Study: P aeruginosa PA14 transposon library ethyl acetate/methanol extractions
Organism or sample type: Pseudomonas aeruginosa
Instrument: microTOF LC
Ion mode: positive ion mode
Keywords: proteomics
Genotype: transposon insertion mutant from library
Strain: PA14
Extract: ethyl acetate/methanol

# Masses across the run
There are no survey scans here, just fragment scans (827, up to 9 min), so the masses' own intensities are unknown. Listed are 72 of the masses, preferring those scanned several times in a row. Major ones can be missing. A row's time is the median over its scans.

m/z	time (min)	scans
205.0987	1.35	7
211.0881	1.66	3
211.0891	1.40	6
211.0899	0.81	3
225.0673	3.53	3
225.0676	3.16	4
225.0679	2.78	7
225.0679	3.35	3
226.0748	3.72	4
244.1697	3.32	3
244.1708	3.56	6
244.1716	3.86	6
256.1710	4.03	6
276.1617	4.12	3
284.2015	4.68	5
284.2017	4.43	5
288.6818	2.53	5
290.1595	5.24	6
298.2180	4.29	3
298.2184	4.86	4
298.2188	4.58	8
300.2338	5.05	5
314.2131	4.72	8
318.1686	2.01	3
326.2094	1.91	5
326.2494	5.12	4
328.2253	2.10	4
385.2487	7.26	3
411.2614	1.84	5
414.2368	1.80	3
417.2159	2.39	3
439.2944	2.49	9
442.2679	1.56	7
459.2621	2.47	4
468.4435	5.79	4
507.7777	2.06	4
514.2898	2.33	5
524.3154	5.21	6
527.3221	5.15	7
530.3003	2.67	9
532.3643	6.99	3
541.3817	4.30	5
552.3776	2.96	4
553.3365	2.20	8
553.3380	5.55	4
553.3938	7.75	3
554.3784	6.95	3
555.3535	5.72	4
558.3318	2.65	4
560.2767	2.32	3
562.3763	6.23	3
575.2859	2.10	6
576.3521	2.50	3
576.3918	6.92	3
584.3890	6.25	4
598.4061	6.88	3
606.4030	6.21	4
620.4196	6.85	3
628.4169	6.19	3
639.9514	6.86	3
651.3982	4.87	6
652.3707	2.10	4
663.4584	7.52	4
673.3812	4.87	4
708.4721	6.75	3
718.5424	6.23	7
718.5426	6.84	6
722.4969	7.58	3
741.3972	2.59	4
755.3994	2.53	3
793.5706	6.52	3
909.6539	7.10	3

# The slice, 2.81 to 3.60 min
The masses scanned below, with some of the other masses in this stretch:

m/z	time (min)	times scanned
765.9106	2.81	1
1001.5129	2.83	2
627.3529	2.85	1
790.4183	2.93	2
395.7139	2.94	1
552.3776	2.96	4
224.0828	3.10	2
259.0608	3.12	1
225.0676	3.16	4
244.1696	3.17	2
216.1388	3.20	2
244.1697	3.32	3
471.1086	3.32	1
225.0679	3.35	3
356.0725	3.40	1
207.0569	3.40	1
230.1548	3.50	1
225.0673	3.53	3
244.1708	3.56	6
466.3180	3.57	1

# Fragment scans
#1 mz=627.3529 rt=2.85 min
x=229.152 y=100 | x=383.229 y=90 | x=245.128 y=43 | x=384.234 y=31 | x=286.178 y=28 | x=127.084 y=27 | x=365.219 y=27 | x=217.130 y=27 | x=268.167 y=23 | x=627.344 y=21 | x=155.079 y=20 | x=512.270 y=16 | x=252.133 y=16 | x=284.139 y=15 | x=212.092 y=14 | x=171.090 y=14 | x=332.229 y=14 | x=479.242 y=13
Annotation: Likely Isoleucine, L-prolyl-phenylalanyl-prolylglycyl-prolyl-, CCC(C)C(NC(=O)C1CCCN1C(=O)CNC(=O)C1CCCN1C(=O)C(Cc1ccccc1)NC(=O)C1CCCN1)C(=O)O or a close isomer (C32H46N6O7, [M+H]+).
Assigned peaks:
- 627.344 precursor
- 284.139 C16H18N3O2+
- 245.128 C14H17N2O2+
- 229.152 C11H21N2O3+
- 217.130 C8H17N4O3+
- 171.090 C11H11N2+

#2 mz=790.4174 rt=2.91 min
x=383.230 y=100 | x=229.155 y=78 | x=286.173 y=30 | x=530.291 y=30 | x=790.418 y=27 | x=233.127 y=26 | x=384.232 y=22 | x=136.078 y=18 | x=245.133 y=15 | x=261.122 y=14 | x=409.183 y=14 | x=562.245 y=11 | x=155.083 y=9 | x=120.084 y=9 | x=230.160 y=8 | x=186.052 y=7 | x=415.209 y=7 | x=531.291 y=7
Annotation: [M+H]+ of C41H55N7O9; a weak lead is CCC(C)C(NC(=O)C1CCCN1C(=O)CNC(=O)C1CCCN1C(=O)C(Cc1ccccc1)NC(=O)C1CCCN1C(=O)C(N)Cc1ccc(O)cc1)C(=O)O or something close to it.
Assigned peaks:
- 790.418 precursor
- 286.173 C8H24N5O6+
- 245.133 C19H17+
- 233.127 C13H17N2O2+
- 229.155 C11H21N2O3+
- 155.083 C7H11N2O2+

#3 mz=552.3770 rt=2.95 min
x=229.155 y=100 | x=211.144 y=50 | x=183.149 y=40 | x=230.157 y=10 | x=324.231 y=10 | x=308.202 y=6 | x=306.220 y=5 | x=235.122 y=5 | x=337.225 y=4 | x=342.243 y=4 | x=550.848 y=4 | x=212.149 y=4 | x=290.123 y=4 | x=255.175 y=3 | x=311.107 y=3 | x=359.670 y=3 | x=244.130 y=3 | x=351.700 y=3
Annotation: C28H50N5O6+; most likely C28H49N5O6 as [M+H]+. No structure assigned.
Assigned peaks:
- 342.243 C22H32NO2+
- 337.225 C17H29N4O3+
- 324.231 C17H30N3O3+
- 306.220 C17H28N3O2+
- 235.122 C16H15N2+
- 229.155 C11H21N2O3+
- 211.144 C11H19N2O2+
- 183.149 C10H19N2O+
Chance of each structure for C28H49N5O6 [M+H]+:
- CC(C)CC(N)C(=O)N1CCCC1C(=O)NC(CC(C)C)C(=O)N1CCCC1C(=O)NC(CC(C)C)C(=O)O: 0.15
- CCC(C)C(N)C(=O)N1CCCC1C(=O)NC(C(=O)N1CCCC1C(=O)NC(C(=O)O)C(C)CC)C(C)CC (in silico): 0.03
- other: 0.82

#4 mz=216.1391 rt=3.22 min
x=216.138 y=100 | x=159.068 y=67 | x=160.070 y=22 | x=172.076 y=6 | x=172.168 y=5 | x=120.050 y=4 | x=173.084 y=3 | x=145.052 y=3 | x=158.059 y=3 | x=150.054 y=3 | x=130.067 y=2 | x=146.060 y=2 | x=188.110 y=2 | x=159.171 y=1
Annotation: Tentatively Pseudane V, CCCCCc1cc(=O)c2ccccc2[nH]1 (C14H17NO, [M+H]+). Class: Quinolines and derivatives.
Assigned peaks:
- 216.138 precursor
- 172.076 C11H10NO+
- 158.059 C10H8NO+
Chance of each structure for C14H17NO [M+H]+:
- Pseudane V, CCCCCc1cc(=O)c2ccccc2[nH]1: 0.54
- 2-isopentylquinoline-4-one, CC(C)CCc1cc(=O)c2ccccc2[nH]1: 0.10
- other: 0.36

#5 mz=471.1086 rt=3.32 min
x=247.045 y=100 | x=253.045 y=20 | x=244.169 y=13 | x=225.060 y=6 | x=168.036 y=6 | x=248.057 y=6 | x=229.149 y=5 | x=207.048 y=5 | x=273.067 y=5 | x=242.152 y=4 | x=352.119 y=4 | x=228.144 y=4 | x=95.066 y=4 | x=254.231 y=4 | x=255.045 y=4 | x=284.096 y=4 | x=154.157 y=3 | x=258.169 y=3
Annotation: Tentative composition C26H16N4NaO4+. A better scan would help confirm this.

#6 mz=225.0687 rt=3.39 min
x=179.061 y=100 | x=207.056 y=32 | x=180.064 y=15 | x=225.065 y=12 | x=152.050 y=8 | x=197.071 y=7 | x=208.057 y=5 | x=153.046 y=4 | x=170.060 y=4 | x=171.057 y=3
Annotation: Best structure, with high confidence: phenazine-1-carboxylic acid, O=C(O)c1cccc2nc3ccccc3nc12 (C13H8N2O2, [M+H]+). Class: Diazanaphthalenes.
Assigned peaks:
- 225.065 precursor
- 207.056 C13H7N2O+
- 197.071 C12H9N2O+
- 179.061 C12H7N2+
- 152.050 C11H6N+
Chance of each structure for C13H8N2O2 [M+H]+:
- phenazine-1-carboxylic acid, O=C(O)c1cccc2nc3ccccc3nc12: 0.96
- other: 0.04

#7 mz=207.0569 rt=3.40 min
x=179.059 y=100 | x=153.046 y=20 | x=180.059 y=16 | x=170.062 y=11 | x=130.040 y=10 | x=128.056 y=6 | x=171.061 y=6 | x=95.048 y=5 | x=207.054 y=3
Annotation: Elutes with scan 6, and together they fit one molecule, C13H8N2O2, as [M+H]+ there and [M+H-H2O]+ here. Tentatively phenazine-1-carboxylic acid, O=C(O)c1cccc2nc3ccccc3nc12 (C13H8N2O2, [M+H-H2O]+).
Assigned peaks:
- 207.054 precursor
- 179.059 C12H7N2+
Chance of each structure for C13H8N2O2 [M+H-H2O]+:
- phenazine-1-carboxylic acid, O=C(O)c1cccc2nc3ccccc3nc12: 0.65
- phenazin-1-yl formate, O=COc1cccc2nc3ccccc3nc12: 0.10
- other: 0.25

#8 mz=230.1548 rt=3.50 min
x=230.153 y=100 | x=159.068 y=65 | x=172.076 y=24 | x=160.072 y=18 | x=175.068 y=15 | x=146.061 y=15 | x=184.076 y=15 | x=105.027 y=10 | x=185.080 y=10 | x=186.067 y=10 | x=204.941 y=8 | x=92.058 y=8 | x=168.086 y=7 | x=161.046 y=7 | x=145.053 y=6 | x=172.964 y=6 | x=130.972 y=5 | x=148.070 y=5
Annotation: C15H20NO+; most likely C15H19NO as [M+H]+. No structure assigned.

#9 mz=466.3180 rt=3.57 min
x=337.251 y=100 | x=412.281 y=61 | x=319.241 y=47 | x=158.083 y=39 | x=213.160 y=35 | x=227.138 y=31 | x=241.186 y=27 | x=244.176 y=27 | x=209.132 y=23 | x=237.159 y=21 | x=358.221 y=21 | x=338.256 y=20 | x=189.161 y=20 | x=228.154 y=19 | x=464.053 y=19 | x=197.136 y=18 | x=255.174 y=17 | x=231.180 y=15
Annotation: Ion formula C26H44NO6+; adduct and structure open.

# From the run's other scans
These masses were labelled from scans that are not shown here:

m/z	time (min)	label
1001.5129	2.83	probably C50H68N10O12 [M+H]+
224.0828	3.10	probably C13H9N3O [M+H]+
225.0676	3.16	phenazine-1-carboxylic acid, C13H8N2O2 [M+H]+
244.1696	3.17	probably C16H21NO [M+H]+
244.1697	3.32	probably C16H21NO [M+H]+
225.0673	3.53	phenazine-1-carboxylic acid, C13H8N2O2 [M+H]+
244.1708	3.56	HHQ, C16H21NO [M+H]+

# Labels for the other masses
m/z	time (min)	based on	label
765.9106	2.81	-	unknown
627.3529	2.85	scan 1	likely Isoleucine, L-prolyl-phenylalanyl-prolylglycyl-prolyl- or an isomer, C32H46N6O7 [M+H]+
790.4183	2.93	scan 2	tentatively CCC(C)C(NC(=O)C1CCCN1C(=O)CNC(=O)C1CCCN1C(=O)C(Cc1ccccc1)NC(=O)C1CCCN1C(=O)C(N)Cc1ccc(O)cc1)C(=O)O or an isomer, C41H55N7O9 [M+H]+
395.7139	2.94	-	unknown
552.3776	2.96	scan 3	probably C28H49N5O6 [M+H]+
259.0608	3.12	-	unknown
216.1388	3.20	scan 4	tentatively Pseudane V, C14H17NO [M+H]+
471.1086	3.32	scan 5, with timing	probably [2M+Na]+ of the molecule that gives 225.0679 (phenazine-1-carboxylic acid)
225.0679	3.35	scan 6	phenazine-1-carboxylic acid, C13H8N2O2 [M+H]+
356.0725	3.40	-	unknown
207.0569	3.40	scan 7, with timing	probably [M+H-H2O]+ of the molecule that gives 225.0679 (phenazine-1-carboxylic acid)
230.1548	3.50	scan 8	probably C15H19NO [M+H]+
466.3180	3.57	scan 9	probably C26H44NO6+

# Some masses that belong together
- At 3.35 min, 3 masses probably come from one molecule, phenazine-1-carboxylic acid (C13H8N2O2): 225.0679 [M+H]+, 207.0569 [M+H-H2O]+ and 471.1086 [2M+Na]+.